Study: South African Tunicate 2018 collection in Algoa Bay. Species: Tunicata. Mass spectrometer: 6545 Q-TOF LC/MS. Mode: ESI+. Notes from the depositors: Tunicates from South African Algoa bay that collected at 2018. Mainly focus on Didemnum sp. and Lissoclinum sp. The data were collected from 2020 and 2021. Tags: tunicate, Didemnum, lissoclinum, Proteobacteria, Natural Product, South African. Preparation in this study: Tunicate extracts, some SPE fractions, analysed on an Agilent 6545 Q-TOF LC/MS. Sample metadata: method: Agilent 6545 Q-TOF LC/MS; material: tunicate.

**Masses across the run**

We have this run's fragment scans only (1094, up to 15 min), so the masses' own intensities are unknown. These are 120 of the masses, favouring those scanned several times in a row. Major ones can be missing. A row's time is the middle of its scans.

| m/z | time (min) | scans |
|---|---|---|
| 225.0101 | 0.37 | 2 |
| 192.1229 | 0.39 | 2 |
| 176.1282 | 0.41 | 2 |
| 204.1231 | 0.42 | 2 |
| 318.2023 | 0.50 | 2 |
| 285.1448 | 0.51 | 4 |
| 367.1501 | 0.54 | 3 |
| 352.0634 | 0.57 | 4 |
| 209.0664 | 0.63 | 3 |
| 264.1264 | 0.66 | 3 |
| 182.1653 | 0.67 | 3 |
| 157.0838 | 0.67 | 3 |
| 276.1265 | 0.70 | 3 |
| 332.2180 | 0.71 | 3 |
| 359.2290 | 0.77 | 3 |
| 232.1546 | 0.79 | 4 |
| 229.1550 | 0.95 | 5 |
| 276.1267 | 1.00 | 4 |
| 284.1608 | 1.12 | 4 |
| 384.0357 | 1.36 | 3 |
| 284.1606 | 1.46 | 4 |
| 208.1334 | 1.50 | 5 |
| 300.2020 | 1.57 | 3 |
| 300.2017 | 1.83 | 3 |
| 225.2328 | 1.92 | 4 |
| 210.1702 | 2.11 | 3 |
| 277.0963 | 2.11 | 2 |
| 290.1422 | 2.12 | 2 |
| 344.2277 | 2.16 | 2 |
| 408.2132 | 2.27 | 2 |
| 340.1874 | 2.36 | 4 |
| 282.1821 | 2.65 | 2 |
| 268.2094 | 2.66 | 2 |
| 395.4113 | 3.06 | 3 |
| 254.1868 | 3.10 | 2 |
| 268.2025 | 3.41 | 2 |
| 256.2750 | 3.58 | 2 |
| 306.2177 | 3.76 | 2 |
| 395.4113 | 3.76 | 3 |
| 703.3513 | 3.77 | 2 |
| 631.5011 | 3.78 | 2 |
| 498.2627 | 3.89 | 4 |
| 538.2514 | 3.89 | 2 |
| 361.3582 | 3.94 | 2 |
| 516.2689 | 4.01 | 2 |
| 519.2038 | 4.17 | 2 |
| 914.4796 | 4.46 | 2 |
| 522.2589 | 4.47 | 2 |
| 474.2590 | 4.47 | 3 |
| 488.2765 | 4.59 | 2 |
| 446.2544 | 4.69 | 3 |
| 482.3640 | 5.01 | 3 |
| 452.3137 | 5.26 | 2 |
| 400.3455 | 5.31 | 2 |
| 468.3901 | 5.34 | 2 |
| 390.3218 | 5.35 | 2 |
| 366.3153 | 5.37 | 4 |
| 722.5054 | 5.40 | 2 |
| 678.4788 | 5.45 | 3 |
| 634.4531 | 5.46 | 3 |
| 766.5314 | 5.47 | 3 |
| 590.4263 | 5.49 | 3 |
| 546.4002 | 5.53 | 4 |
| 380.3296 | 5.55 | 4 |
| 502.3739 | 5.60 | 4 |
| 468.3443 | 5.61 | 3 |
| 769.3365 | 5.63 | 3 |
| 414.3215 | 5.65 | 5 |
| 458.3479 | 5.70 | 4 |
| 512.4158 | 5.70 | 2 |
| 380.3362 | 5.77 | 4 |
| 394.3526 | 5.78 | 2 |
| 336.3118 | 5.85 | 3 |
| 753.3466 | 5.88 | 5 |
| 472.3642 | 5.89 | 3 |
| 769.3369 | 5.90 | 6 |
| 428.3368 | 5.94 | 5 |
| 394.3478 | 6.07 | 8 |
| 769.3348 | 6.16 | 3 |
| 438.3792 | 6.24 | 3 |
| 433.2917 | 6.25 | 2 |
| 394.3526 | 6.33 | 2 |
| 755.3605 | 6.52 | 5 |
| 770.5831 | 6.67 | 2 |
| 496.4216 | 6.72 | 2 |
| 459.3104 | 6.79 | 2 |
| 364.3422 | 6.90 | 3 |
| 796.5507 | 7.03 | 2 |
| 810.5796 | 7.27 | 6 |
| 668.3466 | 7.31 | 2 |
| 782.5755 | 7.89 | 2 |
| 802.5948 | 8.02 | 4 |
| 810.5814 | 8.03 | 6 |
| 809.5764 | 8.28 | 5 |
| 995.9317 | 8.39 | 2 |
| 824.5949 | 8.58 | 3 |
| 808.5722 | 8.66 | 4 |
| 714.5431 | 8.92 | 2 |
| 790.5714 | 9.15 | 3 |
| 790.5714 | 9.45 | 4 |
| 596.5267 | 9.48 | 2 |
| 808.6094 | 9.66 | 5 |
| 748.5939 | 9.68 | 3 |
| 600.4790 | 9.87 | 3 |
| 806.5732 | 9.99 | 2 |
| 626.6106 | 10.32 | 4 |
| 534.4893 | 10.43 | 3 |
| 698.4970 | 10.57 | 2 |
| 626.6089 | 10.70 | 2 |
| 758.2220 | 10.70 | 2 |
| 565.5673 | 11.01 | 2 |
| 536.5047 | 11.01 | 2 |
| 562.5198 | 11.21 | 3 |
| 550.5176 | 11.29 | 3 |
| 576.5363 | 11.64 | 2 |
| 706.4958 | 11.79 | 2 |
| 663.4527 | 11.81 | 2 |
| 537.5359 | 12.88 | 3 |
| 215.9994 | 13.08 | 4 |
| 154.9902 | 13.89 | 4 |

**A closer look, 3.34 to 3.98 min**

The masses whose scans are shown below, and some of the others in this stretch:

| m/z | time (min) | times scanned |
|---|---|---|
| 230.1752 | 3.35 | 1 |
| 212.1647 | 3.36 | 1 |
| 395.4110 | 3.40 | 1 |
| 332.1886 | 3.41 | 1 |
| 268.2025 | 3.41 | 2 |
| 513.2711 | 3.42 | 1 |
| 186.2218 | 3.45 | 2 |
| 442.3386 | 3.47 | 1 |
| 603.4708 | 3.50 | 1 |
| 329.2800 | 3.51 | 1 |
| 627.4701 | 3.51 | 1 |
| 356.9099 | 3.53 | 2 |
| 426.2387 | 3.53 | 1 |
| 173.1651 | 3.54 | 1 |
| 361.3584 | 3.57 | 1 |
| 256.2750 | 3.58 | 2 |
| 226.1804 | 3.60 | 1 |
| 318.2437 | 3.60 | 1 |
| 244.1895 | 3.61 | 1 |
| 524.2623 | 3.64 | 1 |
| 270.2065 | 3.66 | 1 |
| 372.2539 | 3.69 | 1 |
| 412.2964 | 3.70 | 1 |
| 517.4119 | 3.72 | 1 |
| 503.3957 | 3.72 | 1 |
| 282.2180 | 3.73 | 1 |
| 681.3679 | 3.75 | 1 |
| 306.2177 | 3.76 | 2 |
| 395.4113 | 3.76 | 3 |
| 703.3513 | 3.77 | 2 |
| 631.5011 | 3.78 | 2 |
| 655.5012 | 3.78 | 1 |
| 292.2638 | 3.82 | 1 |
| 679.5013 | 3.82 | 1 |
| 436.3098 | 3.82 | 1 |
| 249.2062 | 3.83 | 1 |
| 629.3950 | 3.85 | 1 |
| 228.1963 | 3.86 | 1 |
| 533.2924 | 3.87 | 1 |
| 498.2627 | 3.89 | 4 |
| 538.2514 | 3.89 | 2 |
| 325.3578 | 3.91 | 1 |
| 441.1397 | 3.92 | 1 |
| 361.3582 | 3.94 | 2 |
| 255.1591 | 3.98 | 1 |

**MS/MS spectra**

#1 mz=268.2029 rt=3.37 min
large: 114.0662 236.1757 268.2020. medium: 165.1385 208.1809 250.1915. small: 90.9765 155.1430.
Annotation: Likely formula C14H25N3O2 ([M+H]+, ion C14H26N3O2+). Estimated probability 0.80.
Fragment ions: 268.2020 C14H26N3O2+ precursor; 250.1915 C14H24N3O+; 236.1757 C13H22N3O+; 208.1809 C12H22N3+; 165.1385 C10H17N2+; 155.1430 C10H19O+; 114.0662 C4H8N3O+

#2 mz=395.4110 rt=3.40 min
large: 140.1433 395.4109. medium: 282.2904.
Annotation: Likely HALS: 61260-55-7, CC1(C)CC(NCCCCCCNC2CC(C)(C)NC(C)(C)C2)CC(C)(C)N1 (C24H50N4, [M+H]+). Estimated probability 0.74.
Fragment ions: 395.4109 C24H51N4+ precursor; 282.2904 C17H36N3+; 140.1433 C9H18N+
Structure candidates for C24H50N4 [M+H]+, most likely first: HALS: 61260-55-7, CC1(C)CC(NCCCCCCNC2CC(C)(C)NC(C)(C)C2)CC(C)(C)N1 (0.74); CC1NC(C)(C)CC(NCCCCCCNC2CC(C)(C)NC(C)C2C)C1C (0.05); not listed (0.21)

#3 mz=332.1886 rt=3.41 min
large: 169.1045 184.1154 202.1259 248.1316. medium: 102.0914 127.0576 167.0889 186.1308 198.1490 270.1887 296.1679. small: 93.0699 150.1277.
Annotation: Likely formula C16H29NO4S ([M+H]+, ion C16H30NO4S+). Estimated probability 0.91.
Fragment ions: 296.1679 C16H26NO2S+; 270.1887 C15H28NOS+; 248.1316 C11H22NO3S+; 202.1259 C10H20NOS+; 198.1490 C11H20NO2+; 186.1308 C10H20NS+; 184.1154 C10H18NS+; 169.1045 C10H17S+; 167.0889 C10H15S+; 150.1277 C10H16N+; 127.0576 C7H11S+; 102.0914 C5H12NO+; 93.0699 C7H9+

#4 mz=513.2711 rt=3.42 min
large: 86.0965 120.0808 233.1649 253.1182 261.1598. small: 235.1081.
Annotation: Likely formula C27H36N4O6 ([M+H]+, ion C27H37N4O6+). Estimated probability 1.00. Likely class: Polypeptides.
Fragment ions: 261.1598 C15H21N2O2+; 253.1182 C12H17N2O4+; 235.1081 C12H15N2O3+; 233.1649 C14H21N2O+; 120.0808 C8H10N+; 86.0965 C5H12N+

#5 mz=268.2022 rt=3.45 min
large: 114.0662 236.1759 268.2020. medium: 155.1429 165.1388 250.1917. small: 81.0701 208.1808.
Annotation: Likely formula C14H25N3O2 ([M+H]+, ion C14H26N3O2+). Estimated probability 0.80.
Fragment ions: 268.2020 C14H26N3O2+ precursor; 250.1917 C14H24N3O+; 236.1759 C13H22N3O+; 208.1808 C12H22N3+; 165.1388 C10H17N2+; 155.1429 C10H19O+; 114.0662 C4H8N3O+; 81.0701 C6H9+

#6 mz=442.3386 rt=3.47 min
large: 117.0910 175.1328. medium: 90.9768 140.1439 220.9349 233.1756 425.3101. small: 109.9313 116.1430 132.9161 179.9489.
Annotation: Likely PPG (7), CC(O)COC(C)COC(C)COC(C)COC(C)COC(C)COC(C)CO (C21H44O8, [M+NH4]+). Estimated probability 0.73.
Fragment ions: 425.3101 C21H45O8+; 233.1756 C12H25O4+; 175.1328 C9H19O3+; 117.0910 C6H13O2+
Structure candidates for C21H44O8 [M+NH4]+, most likely first: PPG (7), CC(O)COC(C)COC(C)COC(C)COC(C)COC(C)COC(C)CO (0.73); CC(O)COCC(C)OCC(C)OCC(C)OCC(C)OCC(C)OCC(C)O (0.04); not listed (0.23)

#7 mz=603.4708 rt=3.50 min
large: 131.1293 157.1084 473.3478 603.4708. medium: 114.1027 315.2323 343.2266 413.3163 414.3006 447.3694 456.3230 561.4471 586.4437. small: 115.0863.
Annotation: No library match. No confident formula. Precursor loses NH3 to 586.4437. Fragments with one fitting formula: 131.1293 C5H15N4+, 115.0863 C5H11N2O+.

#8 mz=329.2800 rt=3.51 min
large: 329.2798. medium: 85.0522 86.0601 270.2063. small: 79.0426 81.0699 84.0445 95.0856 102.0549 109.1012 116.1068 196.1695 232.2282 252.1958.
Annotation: Ion formula C18H37N2O3+; adduct and structure open. Estimated probability 0.99.
Fragment ions: 329.2798 C18H37N2O3+ precursor; 270.2063 C15H28NO3+; 252.1958 C15H26NO2+; 232.2282 C13H30NO2+; 196.1695 C12H22NO+; 116.1068 C6H14NO+; 109.1012 C8H13+; 102.0549 C4H8NO2+; 95.0856 C7H11+; 86.0601 C4H8NO+; 84.0445 C4H6NO+; 81.0699 C6H9+

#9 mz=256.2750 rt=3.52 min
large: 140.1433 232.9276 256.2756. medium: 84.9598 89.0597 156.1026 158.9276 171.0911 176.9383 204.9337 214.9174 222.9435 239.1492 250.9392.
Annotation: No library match. No confident formula. Fragments with one fitting formula: 140.1433 C9H18N+.

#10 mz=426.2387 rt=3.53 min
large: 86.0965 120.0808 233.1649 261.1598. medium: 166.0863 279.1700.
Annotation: Likely formula C24H31N3O4 ([M+H]+, ion C24H32N3O4+). Estimated probability 0.98. Likely class: Polypeptides.
Fragment ions: 279.1700 C15H23N2O3+; 261.1598 C15H21N2O2+; 233.1649 C14H21N2O+; 166.0863 C9H12NO2+; 120.0808 C8H10N+; 86.0965 C5H12N+
Structure candidates for C24H31N3O4 [M+H]+, most likely first: Phe-Leu-Phe, CC(C)CC(NC(=O)C(N)Cc1ccccc1)C(=O)NC(Cc1ccccc1)C(=O)O (0.25); Leu-Phe-Phe, CC(C)CC(N)C(=O)NC(Cc1ccccc1)C(=O)NC(Cc1ccccc1)C(=O)O (0.14); Phe-Phe-Leu, CC(C)CC(NC(=O)C(Cc1ccccc1)NC(=O)C(N)Cc1ccccc1)C(=O)O (0.04); Phe-Ile-Phe, CCC(C)C(NC(=O)C(N)Cc1ccccc1)C(=O)NC(Cc1ccccc1)C(=O)O (0.03); not listed (0.54)

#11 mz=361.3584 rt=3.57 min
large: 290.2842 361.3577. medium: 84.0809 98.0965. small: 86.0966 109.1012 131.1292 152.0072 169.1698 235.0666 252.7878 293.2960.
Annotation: Likely formula C24H44N2 ([M+H]+, ion C24H45N2+). Estimated probability 0.78.
Fragment ions: 361.3577 C24H45N2+ precursor; 293.2960 C19H37N2+; 290.2842 C20H36N+; 169.1698 C10H21N2+; 109.1012 C8H13+; 98.0965 C6H12N+; 86.0966 C5H12N+; 84.0809 C5H10N+

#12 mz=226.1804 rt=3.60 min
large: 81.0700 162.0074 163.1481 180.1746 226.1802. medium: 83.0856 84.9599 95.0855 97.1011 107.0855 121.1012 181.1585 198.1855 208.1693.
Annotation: Ion formula C13H24NO2+; adduct and structure open. Estimated probability 1.00.
Fragment ions: 226.1802 C13H24NO2+ precursor; 208.1693 C13H22NO+; 198.1855 C12H24NO+; 181.1585 C12H21O+; 180.1746 C12H22N+; 163.1481 C12H19+; 121.1012 C9H13+; 107.0855 C8H11+; 97.1011 C7H13+; 95.0855 C7H11+; 83.0856 C6H11+; 81.0700 C6H9+
Structure candidates, most likely first: 13-amino-13-oxotridecanoic acid, NC(=O)CCCCCCCCCCCC(=O)O as [M+H-H2O]+ (in silico) (0.07); 12-cyanododecanoic acid, N#CCCCCCCCCCCCC(=O)O as [M+H]+ (0.04); not listed (0.89)

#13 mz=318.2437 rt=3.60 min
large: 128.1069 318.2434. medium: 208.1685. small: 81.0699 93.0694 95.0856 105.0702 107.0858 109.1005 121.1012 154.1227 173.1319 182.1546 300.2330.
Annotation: Ion formula C20H32NO2+; adduct and structure open. Estimated probability 0.99.
Fragment ions: 318.2434 C20H32NO2+ precursor; 300.2330 C20H30NO+; 208.1685 C13H22NO+; 182.1546 C11H20NO+; 173.1319 C13H17+; 154.1227 C9H16NO+; 128.1069 C7H14NO+; 121.1012 C9H13+; 109.1005 C8H13+; 107.0858 C8H11+; 105.0702 C8H9+; 95.0856 C7H11+; 93.0694 C7H9+; 81.0699 C6H9+

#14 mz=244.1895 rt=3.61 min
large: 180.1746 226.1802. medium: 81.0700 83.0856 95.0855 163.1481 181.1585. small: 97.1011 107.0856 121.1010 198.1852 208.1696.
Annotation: Likely formula C13H25NO3 ([M+H]+, ion C13H26NO3+). Estimated probability 0.99. Likely class: Fatty Acyls.
Fragment ions: 226.1802 C13H24NO2+; 208.1696 C13H22NO+; 198.1852 C12H24NO+; 181.1585 C12H21O+; 180.1746 C12H22N+; 163.1481 C12H19+; 121.1010 C9H13+; 107.0856 C8H11+; 97.1011 C7H13+; 95.0855 C7H11+; 83.0856 C6H11+; 81.0700 C6H9+
Structure candidates for C13H25NO3 [M+H]+, most likely first: 13-amino-13-oxotridecanoic acid, NC(=O)CCCCCCCCCCCC(=O)O (in silico) (0.21); not listed (0.79)

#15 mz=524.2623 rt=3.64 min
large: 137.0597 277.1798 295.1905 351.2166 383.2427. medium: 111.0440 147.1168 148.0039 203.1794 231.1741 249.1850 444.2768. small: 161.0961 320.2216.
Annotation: Likely formula C23H42NO10P ([M+H]+, ion C23H43NO10P+). This ion alone may not settle the call. Estimated probability 0.77.
Fragment ions: 383.2427 C21H35O6+; 351.2166 C20H31O5+; 320.2216 C19H30NO3+; 295.1905 C17H27O4+; 277.1798 C17H25O3+; 249.1850 C16H25O2+; 231.1741 C16H23O+; 203.1794 C15H23+; 161.0961 C11H13O+; 147.1168 C11H15+; 137.0597 C8H9O2+; 111.0440 C6H7O2+

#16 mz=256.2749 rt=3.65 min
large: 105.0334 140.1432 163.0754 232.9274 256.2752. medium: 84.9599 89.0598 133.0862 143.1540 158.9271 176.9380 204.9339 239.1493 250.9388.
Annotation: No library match. No confident formula. Fragments with one fitting formula: 143.1540 C8H19N2+, 140.1432 C9H18N+.

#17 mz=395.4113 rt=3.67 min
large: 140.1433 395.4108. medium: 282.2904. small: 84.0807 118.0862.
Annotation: Likely HALS: 61260-55-7, CC1(C)CC(NCCCCCCNC2CC(C)(C)NC(C)(C)C2)CC(C)(C)N1 (C24H50N4, [M+H]+). Estimated probability 0.74.
Fragment ions: 395.4108 C24H51N4+ precursor; 282.2904 C17H36N3+; 140.1433 C9H18N+; 84.0807 C5H10N+ tetrahydropyridinium (piperidine type)
Structure candidates for C24H50N4 [M+H]+, most likely first: HALS: 61260-55-7, CC1(C)CC(NCCCCCCNC2CC(C)(C)NC(C)(C)C2)CC(C)(C)N1 (0.74); CC1NC(C)(C)CC(NCCCCCCNC2CC(C)(C)NC(C)C2C)C1C (0.05); not listed (0.21)

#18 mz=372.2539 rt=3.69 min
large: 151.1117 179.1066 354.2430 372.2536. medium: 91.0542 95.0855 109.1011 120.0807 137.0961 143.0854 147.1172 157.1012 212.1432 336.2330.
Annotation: Likely formula C23H33NO3 ([M+H]+, ion C23H34NO3+). Estimated probability 0.83.
Fragment ions: 372.2536 C23H34NO3+ precursor; 354.2430 C23H32NO2+; 336.2330 C23H30NO+; 212.1432 C15H18N+; 179.1066 C11H15O2+; 157.1012 C12H13+; 151.1117 C10H15O+; 147.1172 C11H15+; 143.0854 C11H11+; 137.0961 C9H13O+; 120.0807 C8H10N+; 109.1011 C8H13+; 95.0855 C7H11+; 91.0542 C7H7+

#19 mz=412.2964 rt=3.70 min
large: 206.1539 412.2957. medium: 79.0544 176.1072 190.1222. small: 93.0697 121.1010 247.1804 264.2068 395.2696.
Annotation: Likely formula C25H37N3O2 ([M+H]+, ion C25H38N3O2+). Estimated probability 0.92. Likely class: Benzene and substituted derivatives.
Fragment ions: 412.2957 C25H38N3O2+ precursor; 395.2696 C25H35N2O2+; 264.2068 C15H26N3O+; 247.1804 C15H23N2O+; 206.1539 C13H20NO+; 190.1222 C12H16NO+; 176.1072 C11H14NO+; 121.1010 C9H13+; 93.0697 C7H9+; 79.0544 C6H7+

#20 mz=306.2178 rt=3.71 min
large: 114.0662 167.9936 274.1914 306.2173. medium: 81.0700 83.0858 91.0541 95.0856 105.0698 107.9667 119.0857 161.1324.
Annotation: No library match. No confident formula. Precursor loses CH4O to 274.1914. Fragments with one fitting formula: 161.1324 C12H17+, 119.0857 C9H11+, 105.0698 C8H9+, 95.0856 C7H11+, 91.0541 C7H7+, 83.0858 C6H11+, 81.0700 C6H9+.

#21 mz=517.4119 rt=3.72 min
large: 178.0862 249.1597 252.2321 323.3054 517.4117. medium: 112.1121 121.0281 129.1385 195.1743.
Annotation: Likely formula C30H52N4O3 ([M+H]+, ion C30H53N4O3+). Estimated probability 0.95. Likely class: Benzene and substituted derivatives.
Fragment ions: 517.4117 C30H53N4O3+ precursor; 323.3054 C20H39N2O+; 252.2321 C16H30NO+; 249.1597 C14H21N2O2+; 195.1743 C13H23O+; 178.0862 C10H12NO2+; 129.1385 C7H17N2+; 121.0281 C7H5O2+; 112.1121 C7H14N+

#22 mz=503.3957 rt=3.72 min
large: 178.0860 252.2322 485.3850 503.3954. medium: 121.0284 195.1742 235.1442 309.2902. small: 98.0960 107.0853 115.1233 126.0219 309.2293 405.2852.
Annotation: Ion formula probably C29H51N4O3+. Estimated probability 0.74.
Fragment ions: 503.3954 C29H51N4O3+ precursor; 485.3850 C29H49N4O2+; 405.2852 C22H37N4O3+; 309.2902 C19H37N2O+; 309.2293 C16H29N4O2+; 252.2322 C16H30NO+; 235.1442 C13H19N2O2+; 195.1742 C13H23O+; 178.0860 C10H12NO2+; 121.0284 C7H5O2+; 115.1233 C6H15N2+; 107.0853 C8H11+; 98.0960 C6H12N+
Structure candidates for C29H50N4O3 [M+H]+, most likely first: CCCCCCCCC(C(N)=O)C(CCCCN)CN1CC(=O)N(C23CC4CC(CC(C4)C2)C3)C1=O (0.10); not listed (0.90)

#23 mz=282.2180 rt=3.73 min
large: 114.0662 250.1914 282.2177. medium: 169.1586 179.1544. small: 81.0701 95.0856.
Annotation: Likely formula C15H27N3O2 ([M+H]+, ion C15H28N3O2+). Estimated probability 0.80. Likely class: Carboxylic acids and derivatives.
Fragment ions: 282.2177 C15H28N3O2+ precursor; 250.1914 C14H24N3O+; 179.1544 C11H19N2+; 169.1586 C11H21O+; 114.0662 C4H8N3O+; 95.0856 C7H11+; 81.0701 C6H9+

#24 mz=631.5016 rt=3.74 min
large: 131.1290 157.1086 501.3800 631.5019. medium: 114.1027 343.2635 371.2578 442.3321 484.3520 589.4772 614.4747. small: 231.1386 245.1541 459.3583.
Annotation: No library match. No confident formula. Precursor loses NH3 to 614.4747. Fragments with one fitting formula: 131.1290 C5H15N4+.

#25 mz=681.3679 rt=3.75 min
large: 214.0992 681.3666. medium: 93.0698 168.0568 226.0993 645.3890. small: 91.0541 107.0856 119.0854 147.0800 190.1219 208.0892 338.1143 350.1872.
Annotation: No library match. No confident formula. Fragments with one fitting formula: 107.0856 C8H11+, 93.0698 C7H9+, 91.0541 C7H7+.

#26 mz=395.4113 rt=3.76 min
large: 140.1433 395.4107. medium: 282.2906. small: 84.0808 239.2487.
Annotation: Likely HALS: 61260-55-7, CC1(C)CC(NCCCCCCNC2CC(C)(C)NC(C)(C)C2)CC(C)(C)N1 (C24H50N4, [M+H]+). Estimated probability 0.74.
Fragment ions: 395.4107 C24H51N4+ precursor; 282.2906 C17H36N3+; 239.2487 C15H31N2+; 140.1433 C9H18N+; 84.0808 C5H10N+ tetrahydropyridinium (piperidine type)
Structure candidates for C24H50N4 [M+H]+, most likely first: HALS: 61260-55-7, CC1(C)CC(NCCCCCCNC2CC(C)(C)NC(C)(C)C2)CC(C)(C)N1 (0.74); CC1NC(C)(C)CC(NCCCCCCNC2CC(C)(C)NC(C)C2C)C1C (0.05); not listed (0.21)

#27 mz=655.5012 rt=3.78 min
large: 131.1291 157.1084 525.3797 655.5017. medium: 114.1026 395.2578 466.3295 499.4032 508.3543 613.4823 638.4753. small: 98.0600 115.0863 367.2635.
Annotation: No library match. No confident formula. Precursor loses NH3 to 638.4753. Fragments with one fitting formula: 131.1291 C5H15N4+, 115.0863 C5H11N2O+.

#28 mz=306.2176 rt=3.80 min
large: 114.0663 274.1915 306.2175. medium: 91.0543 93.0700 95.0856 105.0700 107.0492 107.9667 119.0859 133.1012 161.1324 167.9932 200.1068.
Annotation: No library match. Formula candidates: C17H28N3O2+ 0.18. Precursor loses CH4O to 274.1915. Fragments with one fitting formula: 161.1324 C12H17+, 133.1012 C10H13+, 119.0859 C9H11+, 105.0700 C8H9+, 95.0856 C7H11+, 93.0700 C7H9+, 91.0543 C7H7+.

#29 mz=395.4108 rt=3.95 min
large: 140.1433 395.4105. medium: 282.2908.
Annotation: Likely HALS: 61260-55-7, CC1(C)CC(NCCCCCCNC2CC(C)(C)NC(C)(C)C2)CC(C)(C)N1 (C24H50N4, [M+H]+). Estimated probability 0.72.
Fragment ions: 395.4105 C24H51N4+ precursor; 282.2908 C17H36N3+; 140.1433 C9H18N+
Structure candidates for C24H50N4 [M+H]+, most likely first: HALS: 61260-55-7, CC1(C)CC(NCCCCCCNC2CC(C)(C)NC(C)(C)C2)CC(C)(C)N1 (0.72); CC1NC(C)(C)CC(NCCCCCCNC2CC(C)(C)NC(C)C2C)C1C (0.05); not listed (0.23)

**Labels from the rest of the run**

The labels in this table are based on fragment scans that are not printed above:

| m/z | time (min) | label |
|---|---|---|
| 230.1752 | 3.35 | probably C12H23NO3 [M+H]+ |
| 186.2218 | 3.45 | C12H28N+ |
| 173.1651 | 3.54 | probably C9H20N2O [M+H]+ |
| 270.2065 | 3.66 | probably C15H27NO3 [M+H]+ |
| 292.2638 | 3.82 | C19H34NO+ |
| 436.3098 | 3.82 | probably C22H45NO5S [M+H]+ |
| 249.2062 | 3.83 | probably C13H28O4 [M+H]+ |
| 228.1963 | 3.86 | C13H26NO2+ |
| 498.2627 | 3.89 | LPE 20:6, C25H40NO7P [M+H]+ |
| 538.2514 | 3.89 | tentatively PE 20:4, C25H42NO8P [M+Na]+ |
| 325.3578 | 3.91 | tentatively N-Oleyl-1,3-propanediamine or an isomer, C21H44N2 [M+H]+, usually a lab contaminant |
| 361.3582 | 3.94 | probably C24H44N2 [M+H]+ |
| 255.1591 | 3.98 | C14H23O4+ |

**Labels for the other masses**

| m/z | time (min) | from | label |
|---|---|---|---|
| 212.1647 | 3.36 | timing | probably [M+H-H2O]+ of the molecule that gives 230.1752 (C12H23NO3) |
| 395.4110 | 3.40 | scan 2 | likely HALS: 61260-55-7, C24H50N4 [M+H]+, usually a lab contaminant |
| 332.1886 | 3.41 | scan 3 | probably C16H29NO4S [M+H]+ |
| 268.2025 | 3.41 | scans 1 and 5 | probably C14H25N3O2 [M+H]+ |
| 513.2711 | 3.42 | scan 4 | probably C27H36N4O6 [M+H]+ |
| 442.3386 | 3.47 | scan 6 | likely PPG (7), C21H44O8 [M+NH4]+, usually a lab contaminant |
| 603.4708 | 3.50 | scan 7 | unassigned |
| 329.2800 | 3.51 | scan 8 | C18H37N2O3+ |
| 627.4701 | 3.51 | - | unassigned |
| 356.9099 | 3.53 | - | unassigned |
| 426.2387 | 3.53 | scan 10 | probably C24H31N3O4 [M+H]+ |
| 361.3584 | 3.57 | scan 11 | probably C24H44N2 [M+H]+ |
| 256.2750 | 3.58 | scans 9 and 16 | unassigned |
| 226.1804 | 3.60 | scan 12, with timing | probably [M+H-H2O]+ of the molecule that gives 244.1895 (C13H25NO3) |
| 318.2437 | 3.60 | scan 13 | C20H32NO2+ |
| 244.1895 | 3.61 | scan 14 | probably C13H25NO3 [M+H]+ |
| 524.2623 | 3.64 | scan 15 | probably C23H42NO10P [M+H]+ |
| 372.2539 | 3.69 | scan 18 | probably C23H33NO3 [M+H]+ |
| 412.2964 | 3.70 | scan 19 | probably C25H37N3O2 [M+H]+ |
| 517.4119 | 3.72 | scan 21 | probably C30H52N4O3 [M+H]+ |
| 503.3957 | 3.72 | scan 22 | tentatively C29H51N4O3+ |
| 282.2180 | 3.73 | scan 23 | probably C15H27N3O2 [M+H]+ |
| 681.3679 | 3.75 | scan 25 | unassigned |
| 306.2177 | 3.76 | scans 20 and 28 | unassigned |
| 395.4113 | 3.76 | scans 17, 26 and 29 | likely HALS: 61260-55-7, C24H50N4 [M+H]+, usually a lab contaminant |
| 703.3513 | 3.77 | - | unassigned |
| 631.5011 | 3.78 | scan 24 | unassigned |
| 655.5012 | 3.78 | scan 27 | unassigned |
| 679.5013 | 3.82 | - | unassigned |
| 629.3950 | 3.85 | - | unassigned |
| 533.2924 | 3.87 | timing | probably [M+NH4]+ of the molecule that gives 538.2514 (tentatively PE 20:4) |
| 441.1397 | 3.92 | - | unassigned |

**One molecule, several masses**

- At 3.35 min, 2 masses probably come from one molecule, C12H23NO3: 230.1752 [M+H]+ and 212.1647 [M+H-H2O]+.
- At 3.61 min, 2 masses probably come from one molecule, C13H25NO3: 244.1895 [M+H]+ and 226.1804 [M+H-H2O]+.
- At 3.89 min, 2 masses probably come from one molecule, tentatively PE 20:4 (C25H42NO8P): 538.2514 [M+Na]+ and 533.2924 [M+NH4]+.